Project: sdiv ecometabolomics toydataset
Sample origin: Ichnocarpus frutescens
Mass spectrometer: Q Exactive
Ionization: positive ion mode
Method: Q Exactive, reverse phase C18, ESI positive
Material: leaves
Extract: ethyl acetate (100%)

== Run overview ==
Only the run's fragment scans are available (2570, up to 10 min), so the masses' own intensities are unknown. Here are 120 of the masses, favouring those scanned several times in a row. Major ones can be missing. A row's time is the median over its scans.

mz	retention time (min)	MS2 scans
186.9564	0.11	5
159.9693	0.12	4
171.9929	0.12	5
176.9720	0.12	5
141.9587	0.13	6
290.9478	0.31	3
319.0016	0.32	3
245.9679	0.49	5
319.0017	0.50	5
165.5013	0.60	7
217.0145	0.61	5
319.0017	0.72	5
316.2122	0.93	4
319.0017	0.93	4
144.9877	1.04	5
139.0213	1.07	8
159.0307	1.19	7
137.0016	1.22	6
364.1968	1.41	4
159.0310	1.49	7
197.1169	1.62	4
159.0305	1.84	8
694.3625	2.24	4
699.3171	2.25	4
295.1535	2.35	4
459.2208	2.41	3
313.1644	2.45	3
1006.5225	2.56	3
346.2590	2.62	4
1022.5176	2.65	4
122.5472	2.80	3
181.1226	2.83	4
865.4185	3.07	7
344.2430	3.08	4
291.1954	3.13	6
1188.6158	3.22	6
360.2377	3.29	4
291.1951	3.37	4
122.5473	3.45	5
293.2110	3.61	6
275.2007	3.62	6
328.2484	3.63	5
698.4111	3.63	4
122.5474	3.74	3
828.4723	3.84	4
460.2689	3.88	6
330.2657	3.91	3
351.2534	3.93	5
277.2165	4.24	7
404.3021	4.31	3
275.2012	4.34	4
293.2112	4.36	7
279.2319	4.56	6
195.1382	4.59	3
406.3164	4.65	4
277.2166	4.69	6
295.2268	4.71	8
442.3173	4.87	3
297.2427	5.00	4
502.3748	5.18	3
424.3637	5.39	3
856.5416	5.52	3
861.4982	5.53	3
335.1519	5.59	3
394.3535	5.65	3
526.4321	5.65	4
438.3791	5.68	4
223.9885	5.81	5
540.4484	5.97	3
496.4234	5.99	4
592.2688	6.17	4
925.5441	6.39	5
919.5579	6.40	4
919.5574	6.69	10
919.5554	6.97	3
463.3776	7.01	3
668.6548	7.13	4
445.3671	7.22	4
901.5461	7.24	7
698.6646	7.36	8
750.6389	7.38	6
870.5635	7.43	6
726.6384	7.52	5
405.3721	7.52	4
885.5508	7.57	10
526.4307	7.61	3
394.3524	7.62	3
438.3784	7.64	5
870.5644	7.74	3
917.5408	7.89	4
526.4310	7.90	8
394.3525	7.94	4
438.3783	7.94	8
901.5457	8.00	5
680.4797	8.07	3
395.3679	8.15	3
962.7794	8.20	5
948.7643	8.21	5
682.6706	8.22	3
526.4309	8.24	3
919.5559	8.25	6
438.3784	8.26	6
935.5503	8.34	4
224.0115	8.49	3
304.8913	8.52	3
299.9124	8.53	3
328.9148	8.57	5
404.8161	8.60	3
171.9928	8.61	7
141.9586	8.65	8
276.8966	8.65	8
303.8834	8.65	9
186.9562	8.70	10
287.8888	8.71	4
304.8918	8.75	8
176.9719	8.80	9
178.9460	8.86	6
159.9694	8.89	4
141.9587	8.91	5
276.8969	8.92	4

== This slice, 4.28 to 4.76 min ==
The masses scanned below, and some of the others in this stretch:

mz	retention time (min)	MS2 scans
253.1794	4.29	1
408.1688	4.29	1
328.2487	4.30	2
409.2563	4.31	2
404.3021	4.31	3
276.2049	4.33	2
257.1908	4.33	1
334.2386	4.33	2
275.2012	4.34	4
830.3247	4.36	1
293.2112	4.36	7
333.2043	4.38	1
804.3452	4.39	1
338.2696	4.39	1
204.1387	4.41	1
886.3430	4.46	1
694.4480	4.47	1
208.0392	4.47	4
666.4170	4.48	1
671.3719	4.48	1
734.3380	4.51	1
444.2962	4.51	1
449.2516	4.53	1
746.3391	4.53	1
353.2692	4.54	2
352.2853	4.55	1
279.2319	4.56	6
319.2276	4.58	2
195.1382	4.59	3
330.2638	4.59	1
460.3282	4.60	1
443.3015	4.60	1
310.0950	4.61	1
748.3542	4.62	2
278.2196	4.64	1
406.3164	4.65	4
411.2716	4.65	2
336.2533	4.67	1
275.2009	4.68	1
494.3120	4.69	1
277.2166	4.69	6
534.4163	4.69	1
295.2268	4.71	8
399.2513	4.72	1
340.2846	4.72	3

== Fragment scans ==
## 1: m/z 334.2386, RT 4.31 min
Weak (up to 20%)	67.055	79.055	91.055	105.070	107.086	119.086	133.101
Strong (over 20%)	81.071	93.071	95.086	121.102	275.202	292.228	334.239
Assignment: Composition C20H32NO3+; not identified further. Confidence 1.00.
Assigned peaks:
67.055 = C5H7+
79.055 = C6H7+
81.071 = C6H9+
91.055 = C7H7+
93.071 = C7H9+
95.086 = C7H11+
105.070 = C8H9+
107.086 = C8H11+
119.086 = C9H11+
121.102 = C9H13+
133.101 = C10H13+
275.202 = C18H27O2+ (loss of C2H5NO)
292.228 = C18H30NO2+ (loss of C2H2O)
334.239 = C20H32NO3+ (precursor)

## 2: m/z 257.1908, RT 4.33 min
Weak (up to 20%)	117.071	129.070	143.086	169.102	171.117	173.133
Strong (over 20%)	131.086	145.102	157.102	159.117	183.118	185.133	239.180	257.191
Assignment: Tentative composition C18H25O+. Confidence 0.80.
Assigned peaks:
117.071 = C9H9+
129.070 = C10H9+
131.086 = C10H11+
143.086 = C11H11+
145.102 = C11H13+
157.102 = C12H13+
159.117 = C12H15+ (loss of C6H10O)
169.102 = C13H13+ (loss of C5H12O)
171.117 = C13H15+ (loss of C5H10O)
173.133 = C13H17+ (loss of C5H8O)
183.118 = C14H15+ (loss of C4H10O)
185.133 = C14H17+ (loss of C4H8O)
239.180 = C18H23+ (loss of H2O)
257.191 = C18H25O+ (precursor)

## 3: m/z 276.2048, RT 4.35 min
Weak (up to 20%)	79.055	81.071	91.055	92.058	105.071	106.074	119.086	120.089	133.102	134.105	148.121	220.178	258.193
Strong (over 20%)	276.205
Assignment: Composition C18H27O2+; not identified further. The selected precursor is its M+1 isotope peak.

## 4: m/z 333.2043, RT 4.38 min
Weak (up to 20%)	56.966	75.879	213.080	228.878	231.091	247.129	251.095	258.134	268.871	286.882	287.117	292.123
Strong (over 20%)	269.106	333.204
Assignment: Tentative composition C18H30NaO4+. A better scan would help confirm this.

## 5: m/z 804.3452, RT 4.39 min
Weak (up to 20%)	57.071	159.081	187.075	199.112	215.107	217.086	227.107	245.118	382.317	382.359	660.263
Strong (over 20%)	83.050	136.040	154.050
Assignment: Tentative composition C40H54NO16+. Confidence 0.58.
Assigned peaks:
57.071 = C4H9+
83.050 = C5H7O+
136.040 = C7H6NO2+
154.050 = C7H8NO3+
199.112 = C14H15O+
215.107 = C14H15O2+
227.107 = C15H15O2+
245.118 = C15H17O3+
Candidates for C40H53NO16 [M+H]+, with the chance of each:
CC=C(C)C(=O)OC1C(OC(C)=O)C2C(OC(C)=O)C3(OC2(C)C)C(C)C(OC(C)=O)C(OC(=O)c2ccc(=O)n(C)c2)C(OC(C)=O)C13COC(=O)C(C)CC: 0.22
something else: 0.78

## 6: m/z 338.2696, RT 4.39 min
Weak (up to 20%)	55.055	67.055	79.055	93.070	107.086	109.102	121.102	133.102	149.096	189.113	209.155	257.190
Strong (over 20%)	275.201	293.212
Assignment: Composition C20H36NO3+; not identified further. Confidence 0.99.
Assigned peaks:
55.055 = C4H7+
67.055 = C5H7+
79.055 = C6H7+
93.070 = C7H9+
107.086 = C8H11+
109.102 = C8H13+
121.102 = C9H13+
133.102 = C10H13+
149.096 = C10H13O+
209.155 = C13H21O2+
257.190 = C18H25O+
275.201 = C18H27O2+
293.212 = C18H29O3+ (loss of C2H7N)

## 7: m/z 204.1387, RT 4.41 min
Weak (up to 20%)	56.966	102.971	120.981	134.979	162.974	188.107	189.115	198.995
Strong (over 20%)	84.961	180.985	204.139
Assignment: Likely inorganic or metal-containing ion. Confidence 0.80.

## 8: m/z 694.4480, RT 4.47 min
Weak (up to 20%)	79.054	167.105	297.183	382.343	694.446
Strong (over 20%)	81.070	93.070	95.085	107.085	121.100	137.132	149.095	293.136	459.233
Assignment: Small ions: 95.085 C7H11+, 93.070 C7H9+, 81.070 C6H9+, 79.054 C6H7+.

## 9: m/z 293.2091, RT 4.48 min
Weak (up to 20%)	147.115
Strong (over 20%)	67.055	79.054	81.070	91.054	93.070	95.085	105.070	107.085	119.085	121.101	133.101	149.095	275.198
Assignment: Likely formula C18H28O3 ([M+H]+, ion C18H29O3+). Confidence 0.77.
Assigned peaks:
67.055 = C5H7+
79.054 = C6H7+
81.070 = C6H9+
91.054 = C7H7+
93.070 = C7H9+
95.085 = C7H11+
105.070 = C8H9+
107.085 = C8H11+
119.085 = C9H11+
121.101 = C9H13+
133.101 = C10H13+

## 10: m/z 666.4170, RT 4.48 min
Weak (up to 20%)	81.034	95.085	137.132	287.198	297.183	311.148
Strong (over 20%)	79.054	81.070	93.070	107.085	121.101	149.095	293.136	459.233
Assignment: Tentative composition C36H60NO10+. This spectrum alone may not be enough to confirm it. Confidence 0.57.
Assigned peaks:
79.054 = C6H7+
81.034 = C5H5O+
81.070 = C6H9+
93.070 = C7H9+
95.085 = C7H11+
107.085 = C8H11+
121.101 = C9H13+
311.148 = C16H23O6+

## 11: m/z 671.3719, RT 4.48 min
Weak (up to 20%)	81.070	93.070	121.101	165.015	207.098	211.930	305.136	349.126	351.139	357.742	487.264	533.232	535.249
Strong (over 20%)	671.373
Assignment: Small ions: 121.101 C9H13+, 93.070 C7H9+, 81.070 C6H9+.

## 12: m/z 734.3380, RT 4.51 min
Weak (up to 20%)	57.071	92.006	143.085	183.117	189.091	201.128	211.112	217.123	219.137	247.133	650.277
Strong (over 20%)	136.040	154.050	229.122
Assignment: Small ions: 57.071 C4H9+. Tentative formulas, best first: C37H52NO14+, score 0.18.

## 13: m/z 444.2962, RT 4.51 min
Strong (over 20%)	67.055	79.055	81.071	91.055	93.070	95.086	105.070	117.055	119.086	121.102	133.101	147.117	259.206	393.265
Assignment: Tentative composition C23H42NO7+.
Assigned peaks:
67.055 = C5H7+
79.055 = C6H7+
81.071 = C6H9+
91.055 = C7H7+
93.070 = C7H9+
95.086 = C7H11+
105.070 = C8H9+
117.055 = C5H9O3+
119.086 = C9H11+
121.102 = C9H13+
133.101 = C10H13+
147.117 = C11H15+

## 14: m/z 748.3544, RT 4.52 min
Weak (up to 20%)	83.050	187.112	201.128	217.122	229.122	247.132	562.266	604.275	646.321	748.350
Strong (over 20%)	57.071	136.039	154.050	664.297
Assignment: Small ions: 83.050 C5H7O+, 57.071 C4H9+. Tentative formulas, best first: C38H54NO14+, score 0.18.

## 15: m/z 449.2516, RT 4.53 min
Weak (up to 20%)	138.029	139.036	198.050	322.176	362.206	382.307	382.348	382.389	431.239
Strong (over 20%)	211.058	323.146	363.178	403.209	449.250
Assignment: Likely formula C23H38O7 ([M+Na]+, ion C23H38NaO7+). Confidence 0.88.
Assigned peaks:
139.036 = C5H8NaO3+
211.058 = C8H12NaO5+
323.146 = C15H24NaO6+
363.178 = C18H28NaO6+ (loss of C5H10O)
403.209 = C21H32NaO6+ (loss of C2H6O)
431.239 = C23H36NaO6+ (loss of H2O)
449.250 = C23H38NaO7+ (precursor)

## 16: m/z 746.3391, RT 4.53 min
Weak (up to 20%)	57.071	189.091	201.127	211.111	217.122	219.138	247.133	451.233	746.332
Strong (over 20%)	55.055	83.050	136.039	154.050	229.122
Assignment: Small ions: 83.050 C5H7O+, 57.071 C4H9+, 55.055 C4H7+. Tentative formulas, best first: C38H52NO14+, score 0.22.

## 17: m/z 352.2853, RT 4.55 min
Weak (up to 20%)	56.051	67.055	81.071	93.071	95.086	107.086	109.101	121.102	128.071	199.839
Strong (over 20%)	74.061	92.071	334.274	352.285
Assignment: Probably FA 18:3 amide of serinol, C21H37NO3, as [M+H]+. Confidence 0.77.
Assigned peaks:
67.055 = C5H7+
74.061 = C3H8NO+
92.071 = C3H10NO2+
93.071 = C7H9+
95.086 = C7H11+
334.274 = C21H36NO2+ (loss of H2O)
352.285 = C21H38NO3+ (precursor)

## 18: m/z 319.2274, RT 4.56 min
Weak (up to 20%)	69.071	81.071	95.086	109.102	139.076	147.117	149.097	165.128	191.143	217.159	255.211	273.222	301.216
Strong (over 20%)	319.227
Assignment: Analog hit: 7-hydroxy-1,4a-dimethyl-9-oxo-7-propan-2-yl-2,3,4,4b,5,6,10,10a-octahydrophenanthrene-1-carboxylic acid | CC(C)C1(O)C=C2C(=O)CC3C(C)(C(=O)O)CCCC3(C)C2CC1 | [M+H-H2O]+ | delta +2.0157 | +H2. 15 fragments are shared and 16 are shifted. That gives C20H31O3+. The link is tentative.
Assigned peaks:
81.071 = C6H9+
95.086 = C7H11+
109.102 = C8H13+
139.076 = C8H11O2+
147.117 = C11H15+
149.097 = C10H13O+
165.128 = C11H17O+
191.143 = C13H19O+
217.159 = C15H21O+
255.211 = C19H27+ (loss of CH2O2 + H2O)
273.222 = C19H29O+ (loss of CH2O2)
301.216 = C20H29O2+ (loss of H2O)
319.227 = C20H31O3+ (precursor)

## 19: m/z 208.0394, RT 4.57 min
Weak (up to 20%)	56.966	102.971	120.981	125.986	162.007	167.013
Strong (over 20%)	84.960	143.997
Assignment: Probably not a sample metabolite as such: calcium adduct ion, CaC7H10N3O2+. Confidence 0.80.

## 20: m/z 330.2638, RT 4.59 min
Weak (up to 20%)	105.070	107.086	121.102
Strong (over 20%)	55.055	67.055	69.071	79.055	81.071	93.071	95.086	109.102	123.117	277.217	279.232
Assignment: Composition C18H36NO4+; not identified further. Confidence 1.00.
Assigned peaks:
55.055 = C4H7+
67.055 = C5H7+
69.071 = C5H9+
79.055 = C6H7+
81.071 = C6H9+
93.071 = C7H9+
95.086 = C7H11+
105.070 = C8H9+
107.086 = C8H11+
109.102 = C8H13+
121.102 = C9H13+
123.117 = C9H15+
277.217 = C18H29O2+ (loss of 2 H2O + NH3)

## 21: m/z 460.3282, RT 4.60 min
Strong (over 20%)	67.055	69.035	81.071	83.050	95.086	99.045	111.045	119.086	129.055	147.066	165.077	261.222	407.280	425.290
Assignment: Likely formula C24H42O7 ([M+NH4]+, ion C24H46NO7+). Confidence 0.97.
Assigned peaks:
67.055 = C5H7+
69.035 = C4H5O+
81.071 = C6H9+
83.050 = C5H7O+
95.086 = C7H11+
99.045 = C5H7O2+
111.045 = C6H7O2+
119.086 = C9H11+
129.055 = C6H9O3+
147.066 = C6H11O4+
165.077 = C6H13O5+
407.280 = C24H39O5+ (loss of 2 H2O + NH3)
425.290 = C24H41O6+ (loss of H2O + NH3)

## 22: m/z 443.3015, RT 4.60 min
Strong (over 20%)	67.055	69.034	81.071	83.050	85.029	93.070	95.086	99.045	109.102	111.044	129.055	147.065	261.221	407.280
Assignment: Comes out with scan 21, and the two masses fit one molecule, C24H42O7, as [M+NH4]+ there and [M+H]+ here. Tentatively the lipid FA 18:3 ester of mannitol (C24H42O7, [M+H]+). Confidence 0.62.
Assigned peaks:
67.055 = C5H7+
69.034 = C4H5O+
81.071 = C6H9+
83.050 = C5H7O+
85.029 = C4H5O2+
93.070 = C7H9+
95.086 = C7H11+
99.045 = C5H7O2+
109.102 = C8H13+
111.044 = C6H7O2+
129.055 = C6H9O3+
147.065 = C6H11O4+
261.221 = C18H29O+
407.280 = C24H39O5+ (loss of 2 H2O)

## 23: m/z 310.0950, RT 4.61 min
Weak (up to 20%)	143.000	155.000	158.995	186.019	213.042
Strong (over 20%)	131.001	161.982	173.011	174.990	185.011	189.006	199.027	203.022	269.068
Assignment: Tentative formulas, best first: C14H17ClN3O3+, score 0.16.

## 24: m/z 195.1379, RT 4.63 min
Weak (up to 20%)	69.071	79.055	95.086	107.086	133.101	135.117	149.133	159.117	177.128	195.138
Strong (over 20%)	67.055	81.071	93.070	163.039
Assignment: Composition C12H19O2+; not identified further. Confidence 1.00.
Assigned peaks:
67.055 = C5H7+
69.071 = C5H9+
79.055 = C6H7+
81.071 = C6H9+
93.070 = C7H9+
95.086 = C7H11+
107.086 = C8H11+ (loss of C4H8O2)
133.101 = C10H13+ (loss of C2H6O2)
135.117 = C10H15+ (loss of C2H4O2)
149.133 = C11H17+ (loss of CH2O2)
159.117 = C12H15+ (loss of 2 H2O)
177.128 = C12H17O+ (loss of H2O)
195.138 = C12H19O2+ (precursor)

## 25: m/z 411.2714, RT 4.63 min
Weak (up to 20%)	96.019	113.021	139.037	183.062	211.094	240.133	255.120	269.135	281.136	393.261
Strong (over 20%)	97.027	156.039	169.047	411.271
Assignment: Likely formula C21H40O6 ([M+Na]+, ion C21H40NaO6+). Confidence 0.86.
Assigned peaks:
97.027 = C3H6NaO2+
113.021 = C3H6NaO3+
139.037 = C5H8NaO3+
169.047 = C6H10NaO4+
183.062 = C7H12NaO4+
211.094 = C9H16NaO4+
255.120 = C11H20NaO5+
269.135 = C12H22NaO5+
281.136 = C13H22NaO5+
393.261 = C21H38NaO5+ (loss of H2O)
411.271 = C21H40NaO6+ (precursor)

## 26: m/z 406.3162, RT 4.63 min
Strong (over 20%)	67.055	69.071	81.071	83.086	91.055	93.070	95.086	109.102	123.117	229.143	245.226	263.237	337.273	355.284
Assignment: Comes out with scan 25, and together they fit one molecule, C21H40O6, as [M+Na]+ there and [M+NH4]+ here. So this ion is probably C21H44NO6+.
Assigned peaks:
67.055 = C5H7+
69.071 = C5H9+
81.071 = C6H9+
83.086 = C6H11+
91.055 = C7H7+
93.070 = C7H9+
95.086 = C7H11+
109.102 = C8H13+
123.117 = C9H15+
245.226 = C18H29+
263.237 = C18H31O+

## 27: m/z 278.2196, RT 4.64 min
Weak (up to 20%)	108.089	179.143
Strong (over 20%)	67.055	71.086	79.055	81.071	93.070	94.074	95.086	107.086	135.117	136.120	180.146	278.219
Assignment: Composition C18H29O2+; not identified further. The selected precursor is its M+1 isotope peak. Confidence 0.98.

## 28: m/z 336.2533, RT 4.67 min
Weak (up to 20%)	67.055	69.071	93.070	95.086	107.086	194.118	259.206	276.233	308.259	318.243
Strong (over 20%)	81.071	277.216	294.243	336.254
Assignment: Composition C20H34NO3+; not identified further. Confidence 0.98.
Assigned peaks:
67.055 = C5H7+
69.071 = C5H9+
81.071 = C6H9+
93.070 = C7H9+
95.086 = C7H11+
107.086 = C8H11+
194.118 = C11H16NO2+
259.206 = C18H27O+ (loss of C2H7NO2)
276.233 = C18H30NO+ (loss of C2H4O2)
277.216 = C18H29O2+ (loss of C2H5NO)
294.243 = C18H32NO2+ (loss of C2H2O)
308.259 = C19H34NO2+ (loss of CO)
318.243 = C20H32NO2+ (loss of H2O)
336.254 = C20H34NO3+ (precursor)

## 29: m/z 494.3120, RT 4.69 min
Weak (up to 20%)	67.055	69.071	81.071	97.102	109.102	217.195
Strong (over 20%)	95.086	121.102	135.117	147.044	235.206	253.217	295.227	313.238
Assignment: Likely formula C27H40O7 ([M+NH4]+, ion C27H44NO7+). Confidence 0.99.
Assigned peaks:
67.055 = C5H7+
69.071 = C5H9+
81.071 = C6H9+
95.086 = C7H11+
97.102 = C7H13+
109.102 = C8H13+
121.102 = C9H13+
135.117 = C10H15+
147.044 = C9H7O2+
217.195 = C16H25+
235.206 = C16H27O+
253.217 = C16H29O2+
295.227 = C18H31O3+
313.238 = C18H33O4+

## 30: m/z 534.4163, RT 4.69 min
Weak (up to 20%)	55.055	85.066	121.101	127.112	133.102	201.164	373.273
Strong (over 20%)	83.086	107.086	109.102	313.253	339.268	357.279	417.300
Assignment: Tentative composition C32H56NO5+. Confidence 0.55.
Assigned peaks:
55.055 = C4H7+
83.086 = C6H11+
85.066 = C5H9O+
107.086 = C8H11+
109.102 = C8H13+
121.101 = C9H13+
127.112 = C8H15O+
133.102 = C10H13+
201.164 = C15H21+
313.253 = C22H33O+
357.279 = C24H37O2+
373.273 = C24H37O3+
417.300 = C26H41O4+

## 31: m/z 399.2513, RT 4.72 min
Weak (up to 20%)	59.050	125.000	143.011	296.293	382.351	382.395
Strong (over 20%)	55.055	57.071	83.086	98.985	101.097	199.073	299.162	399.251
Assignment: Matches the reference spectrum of Tri(butoxyethyl)phosphate. Formula C18H39O7P, ion [M+H]+, structure CCCCOCCOP(=O)(OCCOCCCC)OCCOCCCC.
Assigned peaks:
55.055 = C4H7+
57.071 = C4H9+
59.050 = C3H7O+
83.086 = C6H11+
98.985 = H4O4P+
101.097 = C6H13O+
125.000 = C2H6O4P+
143.011 = C2H8O5P+
199.073 = C6H16O5P+
299.162 = C12H28O6P+
399.251 = C18H40O7P+ (precursor)

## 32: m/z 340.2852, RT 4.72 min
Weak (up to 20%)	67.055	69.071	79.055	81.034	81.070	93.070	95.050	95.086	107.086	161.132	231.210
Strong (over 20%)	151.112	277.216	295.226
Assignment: Likely formula C20H34O3 ([M+NH4]+, ion C20H38NO3+). Confidence 0.91.
Assigned peaks:
67.055 = C5H7+
69.071 = C5H9+
79.055 = C6H7+
81.034 = C5H5O+
81.070 = C6H9+
93.070 = C7H9+
95.050 = C6H7O+
95.086 = C7H11+
107.086 = C8H11+
151.112 = C10H15O+
161.132 = C12H17+
277.216 = C18H29O2+
295.226 = C18H31O3+ (loss of C2H7N)

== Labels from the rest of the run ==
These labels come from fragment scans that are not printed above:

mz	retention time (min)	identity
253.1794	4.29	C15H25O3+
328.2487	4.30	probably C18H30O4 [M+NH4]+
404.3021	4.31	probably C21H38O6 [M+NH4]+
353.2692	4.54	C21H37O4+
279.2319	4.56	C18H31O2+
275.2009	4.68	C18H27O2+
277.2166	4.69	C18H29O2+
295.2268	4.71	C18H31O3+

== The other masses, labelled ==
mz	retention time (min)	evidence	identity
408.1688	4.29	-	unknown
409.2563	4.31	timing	probably [M+Na]+ of the molecule that gives 404.3021 (C21H38O6)
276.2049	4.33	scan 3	perhaps an isotope peak of C18H27O2+
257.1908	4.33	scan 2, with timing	probably [M+H-2H2O]+ of the molecule that gives 293.2112 (C18H28O3)
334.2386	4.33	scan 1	C20H32NO3+
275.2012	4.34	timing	probably [M+H-H2O]+ of the molecule that gives 293.2112 (C18H28O3)
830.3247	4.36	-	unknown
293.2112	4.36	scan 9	probably C18H28O3 [M+H]+
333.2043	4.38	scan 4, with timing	probably [M+Na]+ of the molecule that gives 328.2487 (C18H30O4)
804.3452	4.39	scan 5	tentatively C40H54NO16+
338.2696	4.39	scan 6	C20H36NO3+
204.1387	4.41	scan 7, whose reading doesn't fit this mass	unknown
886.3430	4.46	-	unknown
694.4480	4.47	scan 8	unknown
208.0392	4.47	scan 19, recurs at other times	probably a calcium adduct ion (perhaps background, or a peak's tail)
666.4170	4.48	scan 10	tentatively C36H60NO10+
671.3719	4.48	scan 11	unknown
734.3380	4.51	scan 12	unknown
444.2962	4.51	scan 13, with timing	probably [M+NH4]+ of the molecule that gives 449.2516 (C23H38O7)
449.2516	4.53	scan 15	probably C23H38O7 [M+Na]+
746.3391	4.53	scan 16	unknown
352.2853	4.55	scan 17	likely FA 18:3 amide of serinol, C21H37NO3 [M+H]+
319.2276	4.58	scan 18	C20H31O3+
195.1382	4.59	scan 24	C12H19O2+
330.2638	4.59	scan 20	C18H36NO4+
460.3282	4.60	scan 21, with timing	probably [M+NH4]+ of the molecule that gives 443.3015 (tentatively FA 18:3 ester of mannitol)
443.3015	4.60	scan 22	tentatively FA 18:3 ester of mannitol, C24H42O7 [M+H]+
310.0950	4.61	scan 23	unknown
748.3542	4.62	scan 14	unknown
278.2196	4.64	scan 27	perhaps an isotope peak of C18H29O2+
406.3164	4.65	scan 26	probably C21H40O6 [M+NH4]+
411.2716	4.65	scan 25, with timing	probably [M+Na]+ of the molecule that gives 406.3164 (C21H40O6)
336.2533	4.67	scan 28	C20H34NO3+
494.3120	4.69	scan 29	probably C27H40O7 [M+NH4]+
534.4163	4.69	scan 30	tentatively C32H56NO5+
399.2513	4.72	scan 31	putatively Tri(butoxyethyl)phosphate, C18H39O7P [M+H]+, usually a lab contaminant
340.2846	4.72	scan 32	probably C20H34O3 [M+NH4]+

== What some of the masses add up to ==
- At 4.30 min, 2 masses probably come from one molecule, C18H30O4: 328.2487 [M+NH4]+ and 333.2043 [M+Na]+.
- At 4.31 min, 2 masses probably come from one molecule, C21H38O6: 404.3021 [M+NH4]+ and 409.2563 [M+Na]+.
- At 4.36 min, 3 masses probably come from one molecule, C18H28O3: 293.2112 [M+H]+, 275.2012 [M+H-H2O]+ and 257.1908 [M+H-2H2O]+.
- At 4.53 min, 2 masses probably come from one molecule, C23H38O7: 449.2516 [M+Na]+ and 444.2962 [M+NH4]+.
- At 4.60 min, 2 masses probably come from one molecule, tentatively FA 18:3 ester of mannitol (C24H42O7): 443.3015 [M+H]+ and 460.3282 [M+NH4]+.
- At 4.65 min, 2 masses probably come from one molecule, C21H40O6: 406.3164 [M+NH4]+ and 411.2716 [M+Na]+.